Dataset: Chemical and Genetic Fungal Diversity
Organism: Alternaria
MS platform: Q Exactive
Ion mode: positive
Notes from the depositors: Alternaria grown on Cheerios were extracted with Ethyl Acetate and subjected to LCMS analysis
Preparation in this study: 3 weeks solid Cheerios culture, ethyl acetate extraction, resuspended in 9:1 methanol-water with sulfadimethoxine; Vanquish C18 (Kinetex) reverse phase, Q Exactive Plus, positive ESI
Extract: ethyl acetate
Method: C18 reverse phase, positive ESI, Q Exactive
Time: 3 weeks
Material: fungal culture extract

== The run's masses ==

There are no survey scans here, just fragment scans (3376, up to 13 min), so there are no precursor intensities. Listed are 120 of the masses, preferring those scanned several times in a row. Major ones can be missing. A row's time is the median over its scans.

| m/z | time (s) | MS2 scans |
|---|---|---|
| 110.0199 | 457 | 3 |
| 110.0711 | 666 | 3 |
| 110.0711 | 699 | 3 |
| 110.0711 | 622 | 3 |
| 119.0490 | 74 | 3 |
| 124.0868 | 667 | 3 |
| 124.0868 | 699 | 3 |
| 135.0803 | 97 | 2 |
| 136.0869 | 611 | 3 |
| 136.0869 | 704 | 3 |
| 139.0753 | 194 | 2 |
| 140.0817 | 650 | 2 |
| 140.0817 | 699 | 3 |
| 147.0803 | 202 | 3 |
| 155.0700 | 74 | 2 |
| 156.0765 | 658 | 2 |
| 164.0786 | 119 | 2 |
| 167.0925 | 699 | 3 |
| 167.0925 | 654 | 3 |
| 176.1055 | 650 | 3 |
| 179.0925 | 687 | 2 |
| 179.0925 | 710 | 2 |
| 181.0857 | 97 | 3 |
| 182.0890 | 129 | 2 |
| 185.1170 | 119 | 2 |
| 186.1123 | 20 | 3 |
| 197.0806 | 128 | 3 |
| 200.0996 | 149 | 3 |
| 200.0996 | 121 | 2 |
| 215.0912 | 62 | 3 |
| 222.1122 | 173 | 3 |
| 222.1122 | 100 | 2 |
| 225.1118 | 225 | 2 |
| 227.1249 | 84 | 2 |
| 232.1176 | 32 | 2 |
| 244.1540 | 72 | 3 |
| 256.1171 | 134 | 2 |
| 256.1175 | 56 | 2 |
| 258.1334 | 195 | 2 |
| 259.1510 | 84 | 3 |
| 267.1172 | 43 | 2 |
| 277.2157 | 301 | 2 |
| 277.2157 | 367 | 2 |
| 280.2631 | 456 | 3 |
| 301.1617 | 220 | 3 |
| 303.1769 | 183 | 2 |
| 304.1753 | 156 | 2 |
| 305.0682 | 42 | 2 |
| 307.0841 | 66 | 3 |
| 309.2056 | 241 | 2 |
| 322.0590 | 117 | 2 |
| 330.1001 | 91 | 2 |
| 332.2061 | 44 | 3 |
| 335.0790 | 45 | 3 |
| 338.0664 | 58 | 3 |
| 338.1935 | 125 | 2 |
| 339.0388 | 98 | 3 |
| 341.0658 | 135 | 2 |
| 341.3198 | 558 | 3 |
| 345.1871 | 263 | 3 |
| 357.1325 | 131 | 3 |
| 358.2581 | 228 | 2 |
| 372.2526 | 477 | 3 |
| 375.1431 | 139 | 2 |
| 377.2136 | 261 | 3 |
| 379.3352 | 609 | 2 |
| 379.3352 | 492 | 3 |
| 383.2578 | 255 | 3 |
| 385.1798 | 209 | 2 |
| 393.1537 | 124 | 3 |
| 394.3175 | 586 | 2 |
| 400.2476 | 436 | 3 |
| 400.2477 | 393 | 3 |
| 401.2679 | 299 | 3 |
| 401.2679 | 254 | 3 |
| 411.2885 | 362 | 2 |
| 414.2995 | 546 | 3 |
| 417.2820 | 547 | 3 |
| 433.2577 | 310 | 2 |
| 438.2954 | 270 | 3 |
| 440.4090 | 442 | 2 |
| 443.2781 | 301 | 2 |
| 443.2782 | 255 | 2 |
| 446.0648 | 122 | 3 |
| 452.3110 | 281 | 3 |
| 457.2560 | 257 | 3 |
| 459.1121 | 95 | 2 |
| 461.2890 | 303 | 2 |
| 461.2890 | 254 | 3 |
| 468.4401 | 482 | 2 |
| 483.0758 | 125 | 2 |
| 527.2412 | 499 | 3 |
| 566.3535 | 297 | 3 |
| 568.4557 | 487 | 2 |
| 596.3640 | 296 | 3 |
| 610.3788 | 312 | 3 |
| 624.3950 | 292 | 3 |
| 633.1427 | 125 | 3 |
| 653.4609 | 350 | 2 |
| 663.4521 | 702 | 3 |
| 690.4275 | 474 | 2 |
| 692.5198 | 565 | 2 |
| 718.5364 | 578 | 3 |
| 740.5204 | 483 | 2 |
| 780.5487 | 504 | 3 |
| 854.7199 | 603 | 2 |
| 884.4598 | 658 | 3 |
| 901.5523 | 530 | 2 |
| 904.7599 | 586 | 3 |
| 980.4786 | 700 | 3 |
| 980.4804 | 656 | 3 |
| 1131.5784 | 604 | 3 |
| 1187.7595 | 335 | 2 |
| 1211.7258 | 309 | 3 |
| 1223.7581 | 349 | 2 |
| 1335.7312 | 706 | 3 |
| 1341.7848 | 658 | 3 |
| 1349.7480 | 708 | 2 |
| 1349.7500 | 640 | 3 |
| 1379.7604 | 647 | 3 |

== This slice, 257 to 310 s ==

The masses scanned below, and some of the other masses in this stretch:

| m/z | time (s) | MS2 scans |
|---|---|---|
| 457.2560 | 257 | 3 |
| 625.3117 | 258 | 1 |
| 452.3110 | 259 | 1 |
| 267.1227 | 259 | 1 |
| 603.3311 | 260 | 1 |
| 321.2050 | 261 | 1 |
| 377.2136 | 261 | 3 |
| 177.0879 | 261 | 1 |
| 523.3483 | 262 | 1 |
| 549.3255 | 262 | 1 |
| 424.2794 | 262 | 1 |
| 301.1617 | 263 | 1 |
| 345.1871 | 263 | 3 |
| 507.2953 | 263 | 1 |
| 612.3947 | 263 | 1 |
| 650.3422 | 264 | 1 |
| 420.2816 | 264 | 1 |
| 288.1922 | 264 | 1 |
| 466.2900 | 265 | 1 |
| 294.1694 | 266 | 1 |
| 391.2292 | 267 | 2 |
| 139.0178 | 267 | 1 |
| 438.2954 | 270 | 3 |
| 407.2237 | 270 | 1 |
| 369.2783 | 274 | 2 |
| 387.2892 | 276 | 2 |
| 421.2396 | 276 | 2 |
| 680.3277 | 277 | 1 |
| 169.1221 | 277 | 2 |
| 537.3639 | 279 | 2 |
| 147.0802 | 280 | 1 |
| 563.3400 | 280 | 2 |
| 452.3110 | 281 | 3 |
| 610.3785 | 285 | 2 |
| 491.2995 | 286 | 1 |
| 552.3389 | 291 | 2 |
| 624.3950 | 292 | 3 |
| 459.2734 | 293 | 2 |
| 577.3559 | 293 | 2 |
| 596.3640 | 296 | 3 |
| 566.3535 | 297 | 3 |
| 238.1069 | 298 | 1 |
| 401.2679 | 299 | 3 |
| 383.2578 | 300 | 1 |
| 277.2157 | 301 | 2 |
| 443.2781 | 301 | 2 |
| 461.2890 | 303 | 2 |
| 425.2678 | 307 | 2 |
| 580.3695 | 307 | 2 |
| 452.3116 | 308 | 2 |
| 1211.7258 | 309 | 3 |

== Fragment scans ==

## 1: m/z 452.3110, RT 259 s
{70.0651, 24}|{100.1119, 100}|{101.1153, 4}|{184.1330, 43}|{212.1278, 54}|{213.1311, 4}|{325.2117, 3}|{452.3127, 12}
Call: C24H42N3O5+; most likely C24H41N3O5 as [M+H]+. No structure assigned. Confidence 0.81. Likely class: Peptidomimetics.
Assigned peaks:
452.3127 C24H42N3O5+ (precursor)
212.1278 C11H18NO3+
184.1330 C10H18NO2+
100.1119 C6H14N+
70.0651 C4H8N+

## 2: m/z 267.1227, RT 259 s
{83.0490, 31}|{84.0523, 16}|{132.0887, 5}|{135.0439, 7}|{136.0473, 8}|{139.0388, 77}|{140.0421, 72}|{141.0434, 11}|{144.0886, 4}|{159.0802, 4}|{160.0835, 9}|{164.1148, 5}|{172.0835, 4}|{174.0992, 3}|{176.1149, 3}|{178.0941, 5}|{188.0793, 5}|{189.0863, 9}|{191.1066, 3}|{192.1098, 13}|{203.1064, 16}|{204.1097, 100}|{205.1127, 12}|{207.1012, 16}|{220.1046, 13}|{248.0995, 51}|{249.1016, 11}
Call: Tentative composition C14H19O5+. This scan alone may not settle the call. Much of the strong signal is not assigned to this ion.

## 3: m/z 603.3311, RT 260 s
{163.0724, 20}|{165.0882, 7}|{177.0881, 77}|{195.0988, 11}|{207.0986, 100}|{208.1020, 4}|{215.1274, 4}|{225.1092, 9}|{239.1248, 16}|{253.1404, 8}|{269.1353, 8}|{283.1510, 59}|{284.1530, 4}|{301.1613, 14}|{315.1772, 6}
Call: No annotation.

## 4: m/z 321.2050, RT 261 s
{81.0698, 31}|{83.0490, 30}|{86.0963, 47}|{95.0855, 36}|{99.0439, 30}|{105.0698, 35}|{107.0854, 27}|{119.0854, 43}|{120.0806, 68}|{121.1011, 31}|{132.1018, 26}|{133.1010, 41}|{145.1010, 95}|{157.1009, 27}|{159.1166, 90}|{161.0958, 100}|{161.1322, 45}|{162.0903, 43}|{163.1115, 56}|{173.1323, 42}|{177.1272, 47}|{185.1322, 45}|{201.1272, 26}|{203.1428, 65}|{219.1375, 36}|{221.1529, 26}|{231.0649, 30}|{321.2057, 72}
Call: Low-mass fragments fit 173.1323 C13H17+, 163.1115 C11H15O+, 161.1322 C12H17+, 159.1166 C12H15+, 157.1009 C12H13+, 145.1010 C11H13+, 133.1010 C10H13+, 132.1018 C6H14NO2+, 121.1011 C9H13+, 120.0806 C8H10N+, 119.0854 C9H11+, 107.0854 C8H11+, 105.0698 C8H9+, 99.0439 C5H7O2+, 95.0855 C7H11+, 86.0963 C5H12N+, 83.0490 C5H7O+, 81.0698 C6H9+. Commonly read as 120.0806 (phenylalanine immonium), 86.0963 (leucine or isoleucine immonium), though other structures fit.

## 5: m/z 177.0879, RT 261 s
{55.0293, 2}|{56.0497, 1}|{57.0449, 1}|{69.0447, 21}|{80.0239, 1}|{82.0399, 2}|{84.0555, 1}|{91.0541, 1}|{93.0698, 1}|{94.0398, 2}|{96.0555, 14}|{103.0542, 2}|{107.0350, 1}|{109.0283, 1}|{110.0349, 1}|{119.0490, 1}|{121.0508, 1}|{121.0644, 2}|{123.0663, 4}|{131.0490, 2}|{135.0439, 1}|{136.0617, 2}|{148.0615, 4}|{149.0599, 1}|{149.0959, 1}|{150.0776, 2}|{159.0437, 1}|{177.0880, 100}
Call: C7H9N6+; most likely C7H8N6 as [M+H]+. No structure assigned. Confidence 0.73.
Assigned peaks:
177.0880 C7H9N6+ (precursor)
150.0776 C6H8N5+ (HCN lost)
148.0615 C6H6N5+ (CH3N lost)
136.0617 C5H6N5+ (C2H3N lost)
123.0663 C5H7N4+ (C2H2N2 lost)
121.0508 C5H5N4+ (C2H4N2 lost)
96.0555 C4H6N3+ (C3H3N3 lost)
94.0398 C4H4N3+ (C3H5N3 lost)
84.0555 C3H6N3+ (C4H3N3 lost)
82.0399 C3H4N3+ (C4H5N3 lost)
80.0239 C3H2N3+ (C4H7N3 lost)
69.0447 C3H5N2+ (C4H4N4 lost)
57.0449 C2H5N2+ (C5H4N4 lost)
56.0497 C3H6N+ (C4H3N5 lost)
55.0293 C2H3N2+ (C5H6N4 lost)

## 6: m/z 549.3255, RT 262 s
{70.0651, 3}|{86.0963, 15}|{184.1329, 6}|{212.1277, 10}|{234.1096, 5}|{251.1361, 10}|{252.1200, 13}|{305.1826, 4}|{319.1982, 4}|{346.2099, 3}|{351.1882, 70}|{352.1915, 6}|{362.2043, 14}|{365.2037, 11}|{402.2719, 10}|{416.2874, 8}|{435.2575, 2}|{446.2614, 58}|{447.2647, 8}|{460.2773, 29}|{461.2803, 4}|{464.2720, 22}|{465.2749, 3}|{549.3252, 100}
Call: Tentative composition C26H46N4NaO7+. Confidence 0.59.
Assigned peaks:
549.3252 C26H46N4NaO7+ (precursor)
464.2720 C22H39N3NaO6+ (C4H7NO lost)
460.2773 C23H39N3NaO5+ (C3H7NO2 lost)
446.2614 C22H37N3NaO5+ (C4H9NO2 lost)
416.2874 C22H39N3NaO3+ (C4H7NO4 lost)
402.2719 C21H37N3NaO3+ (C5H9NO4 lost)
362.2043 C17H29N3NaO4+ (C9H17NO3 lost)
346.2099 C17H29N3NaO3+
252.1200 C11H19NNaO4+
251.1361 C11H20N2NaO3+
234.1096 C11H17NNaO3+
212.1277 C11H18NO3+
184.1329 C10H18NO2+
86.0963 C5H12N+
70.0651 C4H8N+

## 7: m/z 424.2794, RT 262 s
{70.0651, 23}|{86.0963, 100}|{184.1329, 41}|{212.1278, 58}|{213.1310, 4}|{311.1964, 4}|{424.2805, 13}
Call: C22H38N3O5+; most likely C22H37N3O5 as [M+H]+. No structure assigned. Confidence 0.76.
Assigned peaks:
424.2805 C22H38N3O5+ (precursor)
311.1964 C16H27N2O4+ (C6H11NO lost)
212.1278 C11H18NO3+
184.1329 C10H18NO2+
86.0963 C5H12N+
70.0651 C4H8N+

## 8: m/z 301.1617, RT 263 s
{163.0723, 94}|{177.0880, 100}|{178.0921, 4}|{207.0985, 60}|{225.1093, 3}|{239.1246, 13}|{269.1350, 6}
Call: C11H21N6O4+; most likely C11H20N6O4 as [M+H]+. No structure assigned. Confidence 0.90.
Assigned peaks:
269.1350 C10H17N6O3+ (CH4O lost)
239.1246 C9H15N6O2+ (C2H6O2 lost)
207.0985 C8H11N6O+
163.0723 C6H7N6+
Ranked candidates:
COCNc1nc(N(CO)COC)nc(N(CO)COC)n1 as [M+H-H2O]+: 0.18
COCNc1nc(NC(C)=O)nc(N(COC)COC)n1 as [M+H]+: 0.07
COCN(CO)c1nc(NCO)nc(N(COC)COC)n1 as [M+H-H2O]+: 0.06
COCNc1nc(N(C)COC)nc(N(C=O)COC)n1 as [M+H]+: 0.04
something else: 0.65

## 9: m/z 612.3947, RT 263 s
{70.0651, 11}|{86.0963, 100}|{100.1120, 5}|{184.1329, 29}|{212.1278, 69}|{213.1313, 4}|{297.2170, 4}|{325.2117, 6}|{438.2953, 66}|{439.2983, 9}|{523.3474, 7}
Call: C30H54N5O8+; most likely C30H53N5O8 as [M+H]+. No structure assigned. Confidence 0.87.
Assigned peaks:
523.3474 C27H47N4O6+ (C3H7NO2 lost)
438.2953 C23H40N3O5+ (C7H14N2O3 lost)
325.2117 C17H29N2O4+
297.2170 C16H29N2O3+
212.1278 C11H18NO3+
184.1329 C10H18NO2+
100.1120 C6H14N+
86.0963 C5H12N+
70.0651 C4H8N+

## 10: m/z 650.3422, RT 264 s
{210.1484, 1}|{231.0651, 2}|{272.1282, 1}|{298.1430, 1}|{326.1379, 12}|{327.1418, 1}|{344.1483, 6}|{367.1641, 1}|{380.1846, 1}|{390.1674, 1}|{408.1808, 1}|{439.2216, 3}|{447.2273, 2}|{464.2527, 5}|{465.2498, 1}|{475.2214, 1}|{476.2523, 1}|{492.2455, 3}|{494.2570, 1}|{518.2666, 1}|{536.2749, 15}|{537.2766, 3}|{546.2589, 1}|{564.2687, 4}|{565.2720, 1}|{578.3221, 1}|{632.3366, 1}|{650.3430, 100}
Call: Formula candidates: C36H48N3O8+ 0.08.

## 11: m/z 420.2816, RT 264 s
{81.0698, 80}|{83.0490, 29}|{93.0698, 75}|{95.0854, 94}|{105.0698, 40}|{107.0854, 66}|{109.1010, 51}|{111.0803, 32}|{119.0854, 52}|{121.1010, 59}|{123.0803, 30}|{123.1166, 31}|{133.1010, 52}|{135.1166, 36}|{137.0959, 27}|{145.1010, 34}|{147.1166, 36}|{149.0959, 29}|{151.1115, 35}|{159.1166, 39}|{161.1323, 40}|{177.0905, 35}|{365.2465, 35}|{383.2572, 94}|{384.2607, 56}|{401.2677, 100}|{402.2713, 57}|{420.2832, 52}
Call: Tentative composition C25H39O5+. The selected precursor is its M+1 isotope peak. Confidence 0.57.

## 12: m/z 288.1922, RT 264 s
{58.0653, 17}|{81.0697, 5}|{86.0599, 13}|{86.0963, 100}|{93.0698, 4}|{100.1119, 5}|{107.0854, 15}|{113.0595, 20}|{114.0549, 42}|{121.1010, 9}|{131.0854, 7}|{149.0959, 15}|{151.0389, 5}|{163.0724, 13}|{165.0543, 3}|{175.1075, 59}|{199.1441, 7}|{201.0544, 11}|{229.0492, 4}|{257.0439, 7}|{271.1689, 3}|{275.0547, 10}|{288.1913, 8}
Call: Tentative composition C13H26N3O4+. Confidence 0.51. Likely class: Carboxylic acids and derivatives.
Assigned peaks:
288.1913 C13H26N3O4+ (precursor)
199.1441 C10H19N2O2+ (C3H7NO2 lost)
175.1075 C7H15N2O3+ (C6H11NO lost)
151.0389 C8H7O3+
149.0959 C10H13O+
131.0854 C10H11+
121.1010 C9H13+ (C4H13N3O4 lost)
114.0549 C5H8NO2+ (C8H18N2O2 lost)
113.0595 C6H9O2+ (C7H17N3O2 lost)
107.0854 C8H11+ (C5H15N3O4 lost)
100.1119 C6H14N+ (C7H12N2O4 lost)
93.0698 C7H9+ (C6H17N3O4 lost)
86.0963 C5H12N+
86.0599 C4H8NO+
81.0697 C6H9+
58.0653 C3H8N+

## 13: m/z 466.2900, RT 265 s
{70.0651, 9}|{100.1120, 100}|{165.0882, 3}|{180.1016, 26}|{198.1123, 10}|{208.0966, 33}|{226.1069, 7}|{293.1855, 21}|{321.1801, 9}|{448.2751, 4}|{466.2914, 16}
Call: Tentative composition C24H40N3O6+. Confidence 0.77.
Assigned peaks:
466.2914 C24H40N3O6+ (precursor)
321.1801 C17H25N2O4+ (C7H15NO2 lost)
293.1855 C16H25N2O3+ (C8H15NO3 lost)
226.1069 C11H16NO4+
208.0966 C11H14NO3+
198.1123 C10H16NO3+
180.1016 C10H14NO2+
100.1120 C6H14N+
70.0651 C4H8N+

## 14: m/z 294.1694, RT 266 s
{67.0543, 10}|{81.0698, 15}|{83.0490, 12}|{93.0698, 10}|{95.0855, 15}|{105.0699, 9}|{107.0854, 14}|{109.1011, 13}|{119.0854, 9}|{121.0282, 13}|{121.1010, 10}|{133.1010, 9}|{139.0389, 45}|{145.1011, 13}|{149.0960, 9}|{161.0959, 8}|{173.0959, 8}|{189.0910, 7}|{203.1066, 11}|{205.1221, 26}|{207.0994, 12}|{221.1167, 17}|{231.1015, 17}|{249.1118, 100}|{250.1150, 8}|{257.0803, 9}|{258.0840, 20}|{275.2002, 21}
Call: Tentative composition C16H24NO4+. Confidence 0.81.
Assigned peaks:
249.1118 C14H17O4+ (C2H7N lost)
231.1015 C14H15O3+
221.1167 C13H17O3+ (C3H7NO lost)
205.1221 C13H17O2+ (C3H7NO2 lost)
203.1066 C13H15O2+ (C3H9NO2 lost)
189.0910 C12H13O2+ (C4H11NO2 lost)
173.0959 C12H13O+ (C4H11NO3 lost)
161.0959 C11H13O+ (C5H11NO3 lost)
149.0960 C10H13O+ (C6H11NO3 lost)
145.1011 C11H13+ (C5H11NO4 lost)
139.0389 C7H7O3+ (C9H17NO lost)
133.1010 C10H13+ (C6H11NO4 lost)
121.1010 C9H13+ (C7H11NO4 lost)
121.0282 C7H5O2+ (C9H19NO2 lost)
119.0854 C9H11+ (C7H13NO4 lost)
109.1011 C8H13+ (C8H11NO4 lost)
107.0854 C8H11+ (C8H13NO4 lost)
105.0699 C8H9+ (C8H15NO4 lost)
95.0855 C7H11+ (C9H13NO4 lost)
93.0698 C7H9+
83.0490 C5H7O+
81.0698 C6H9+
67.0543 C5H7+

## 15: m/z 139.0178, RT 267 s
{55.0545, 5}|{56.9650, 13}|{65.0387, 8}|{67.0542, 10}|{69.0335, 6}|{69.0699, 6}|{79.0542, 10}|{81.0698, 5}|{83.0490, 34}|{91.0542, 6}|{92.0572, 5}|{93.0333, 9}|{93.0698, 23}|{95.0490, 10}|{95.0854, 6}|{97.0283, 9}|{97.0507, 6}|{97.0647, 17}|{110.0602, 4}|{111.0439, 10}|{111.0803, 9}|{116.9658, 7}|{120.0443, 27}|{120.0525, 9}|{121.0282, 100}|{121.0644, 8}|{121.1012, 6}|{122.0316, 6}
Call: Reads as calcium adduct ion (CaC4H7N2O+). This scan alone may not settle the call. Confidence 0.77.

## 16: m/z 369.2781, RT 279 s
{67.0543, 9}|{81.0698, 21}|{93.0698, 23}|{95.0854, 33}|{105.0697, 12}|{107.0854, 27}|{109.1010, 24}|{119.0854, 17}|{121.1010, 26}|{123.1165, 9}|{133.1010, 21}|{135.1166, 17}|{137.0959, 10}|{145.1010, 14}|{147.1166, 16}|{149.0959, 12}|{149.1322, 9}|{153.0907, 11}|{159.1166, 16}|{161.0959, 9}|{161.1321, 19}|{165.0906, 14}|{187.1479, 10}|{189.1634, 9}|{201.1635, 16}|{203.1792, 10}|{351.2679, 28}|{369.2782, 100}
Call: The ion is C25H37O2+. Confidence 1.00.
Assigned peaks:
369.2782 C25H37O2+ (precursor)
351.2679 C25H35O+ (H2O lost)
203.1792 C15H23+ (C10H14O2 lost)
201.1635 C15H21+ (C10H16O2 lost)
189.1634 C14H21+ (C11H16O2 lost)
187.1479 C14H19+ (C11H18O2 lost)
165.0906 C10H13O2+
161.1321 C12H17+
161.0959 C11H13O+
159.1166 C12H15+
153.0907 C9H13O2+
149.1322 C11H17+
149.0959 C10H13O+
147.1166 C11H15+
145.1010 C11H13+
137.0959 C9H13O+
135.1166 C10H15+
133.1010 C10H13+
123.1165 C9H15+
121.1010 C9H13+
119.0854 C9H11+
109.1010 C8H13+
107.0854 C8H11+
105.0697 C8H9+
95.0854 C7H11+
93.0698 C7H9+
81.0698 C6H9+
67.0543 C5H7+

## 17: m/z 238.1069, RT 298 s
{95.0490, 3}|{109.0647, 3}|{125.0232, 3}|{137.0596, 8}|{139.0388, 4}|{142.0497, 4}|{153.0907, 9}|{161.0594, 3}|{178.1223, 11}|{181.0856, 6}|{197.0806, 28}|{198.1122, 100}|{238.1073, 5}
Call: Tentative composition C12H16NO4+. Confidence 0.64.
Assigned peaks:
238.1073 C12H16NO4+ (precursor)
197.0806 C10H13O4+ (C2H3N lost)
181.0856 C10H13O3+ (C2H3NO lost)
153.0907 C9H13O2+ (C3H3NO2 lost)
137.0596 C8H9O2+ (C4H7NO2 lost)

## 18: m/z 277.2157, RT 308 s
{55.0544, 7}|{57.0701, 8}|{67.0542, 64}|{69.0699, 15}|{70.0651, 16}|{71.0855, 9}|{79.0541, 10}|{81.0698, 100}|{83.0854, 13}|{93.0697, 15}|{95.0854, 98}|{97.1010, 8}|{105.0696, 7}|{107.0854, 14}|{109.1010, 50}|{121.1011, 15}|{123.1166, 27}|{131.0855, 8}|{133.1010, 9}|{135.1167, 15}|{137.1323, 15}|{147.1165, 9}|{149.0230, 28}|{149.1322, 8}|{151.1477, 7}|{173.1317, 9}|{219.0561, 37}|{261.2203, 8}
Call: Level 4: C18H29O2+.
Assigned peaks:
173.1317 C13H17+ (C5H12O2 lost)
151.1477 C11H19+ (C7H10O2 lost)
149.1322 C11H17+ (C7H12O2 lost)
147.1165 C11H15+ (C7H14O2 lost)
137.1323 C10H17+ (C8H12O2 lost)
135.1167 C10H15+ (C8H14O2 lost)
133.1010 C10H13+ (C8H16O2 lost)
131.0855 C10H11+ (C8H18O2 lost)
123.1166 C9H15+ (C9H14O2 lost)
121.1011 C9H13+ (C9H16O2 lost)
109.1010 C8H13+ (C10H16O2 lost)
107.0854 C8H11+ (C10H18O2 lost)
105.0696 C8H9+ (C10H20O2 lost)
97.1010 C7H13+ (C11H16O2 lost)
95.0854 C7H11+ (C11H18O2 lost)
93.0697 C7H9+ (C11H20O2 lost)
83.0854 C6H11+ (C12H18O2 lost)
81.0698 C6H9+ (C12H20O2 lost)
79.0541 C6H7+ (C12H22O2 lost)
71.0855 C5H11+
69.0699 C5H9+
67.0542 C5H7+
57.0701 C4H9+
55.0544 C4H7+

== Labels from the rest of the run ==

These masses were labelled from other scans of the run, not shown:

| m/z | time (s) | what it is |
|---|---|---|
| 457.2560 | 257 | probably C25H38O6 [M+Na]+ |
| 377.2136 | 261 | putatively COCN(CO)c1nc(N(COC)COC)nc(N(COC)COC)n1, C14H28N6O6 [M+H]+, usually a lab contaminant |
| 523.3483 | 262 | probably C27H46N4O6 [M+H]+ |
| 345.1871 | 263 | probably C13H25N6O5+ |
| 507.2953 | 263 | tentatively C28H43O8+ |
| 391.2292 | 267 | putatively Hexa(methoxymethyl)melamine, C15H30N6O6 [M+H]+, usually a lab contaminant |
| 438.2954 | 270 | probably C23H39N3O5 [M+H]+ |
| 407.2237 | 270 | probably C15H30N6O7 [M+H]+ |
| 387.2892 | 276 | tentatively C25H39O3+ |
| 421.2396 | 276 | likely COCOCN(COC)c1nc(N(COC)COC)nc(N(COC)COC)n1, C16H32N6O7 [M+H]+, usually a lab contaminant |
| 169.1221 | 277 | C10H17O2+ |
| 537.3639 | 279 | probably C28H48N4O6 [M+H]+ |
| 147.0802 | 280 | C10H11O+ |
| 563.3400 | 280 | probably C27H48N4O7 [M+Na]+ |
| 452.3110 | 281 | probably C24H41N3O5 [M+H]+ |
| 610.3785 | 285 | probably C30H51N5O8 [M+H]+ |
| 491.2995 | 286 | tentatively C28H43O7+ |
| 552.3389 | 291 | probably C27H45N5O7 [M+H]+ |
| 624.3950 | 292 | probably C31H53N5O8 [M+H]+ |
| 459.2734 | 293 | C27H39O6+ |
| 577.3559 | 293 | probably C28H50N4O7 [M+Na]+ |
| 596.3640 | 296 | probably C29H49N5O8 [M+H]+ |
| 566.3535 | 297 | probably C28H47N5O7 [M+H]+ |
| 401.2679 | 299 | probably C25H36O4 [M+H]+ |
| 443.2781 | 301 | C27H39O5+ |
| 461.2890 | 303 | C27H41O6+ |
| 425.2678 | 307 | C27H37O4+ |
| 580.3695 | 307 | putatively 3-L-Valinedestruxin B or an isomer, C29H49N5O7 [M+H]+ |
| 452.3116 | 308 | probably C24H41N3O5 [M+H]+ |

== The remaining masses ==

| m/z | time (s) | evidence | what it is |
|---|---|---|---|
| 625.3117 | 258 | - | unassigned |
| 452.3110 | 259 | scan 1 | probably C24H41N3O5 [M+H]+ |
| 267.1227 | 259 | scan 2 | tentatively C14H19O5+ (the spectrum may be mixed) |
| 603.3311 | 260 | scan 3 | unassigned |
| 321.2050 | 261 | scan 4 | unassigned |
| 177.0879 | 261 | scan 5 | probably C7H8N6 [M+H]+ |
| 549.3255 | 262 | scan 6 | tentatively C26H46N4NaO7+ |
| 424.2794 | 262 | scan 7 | probably C22H37N3O5 [M+H]+ |
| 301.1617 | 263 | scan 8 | probably C11H20N6O4 [M+H]+ |
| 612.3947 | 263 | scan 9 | probably C30H53N5O8 [M+H]+ |
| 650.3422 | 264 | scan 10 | unassigned |
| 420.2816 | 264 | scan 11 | perhaps an isotope peak of C25H39O5+ |
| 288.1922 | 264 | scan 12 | tentatively C13H26N3O4+ |
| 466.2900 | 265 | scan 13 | tentatively C24H40N3O6+ |
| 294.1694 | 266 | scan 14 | tentatively C16H24NO4+ |
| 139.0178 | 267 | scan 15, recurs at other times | probably a calcium adduct ion (perhaps background, or a peak's tail) |
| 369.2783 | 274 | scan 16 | C25H37O2+ |
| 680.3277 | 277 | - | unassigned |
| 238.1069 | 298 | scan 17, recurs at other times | tentatively C12H16NO4+ (perhaps background, or a peak's tail) |
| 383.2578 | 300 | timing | probably [M+H-H2O]+ of the molecule that gives 401.2679 (C25H36O4) |
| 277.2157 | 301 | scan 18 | C18H29O2+ |
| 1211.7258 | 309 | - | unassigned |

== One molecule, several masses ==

- At 299 s, 2 masses probably come from one molecule, C25H36O4: 401.2679 [M+H]+ and 383.2578 [M+H-H2O]+.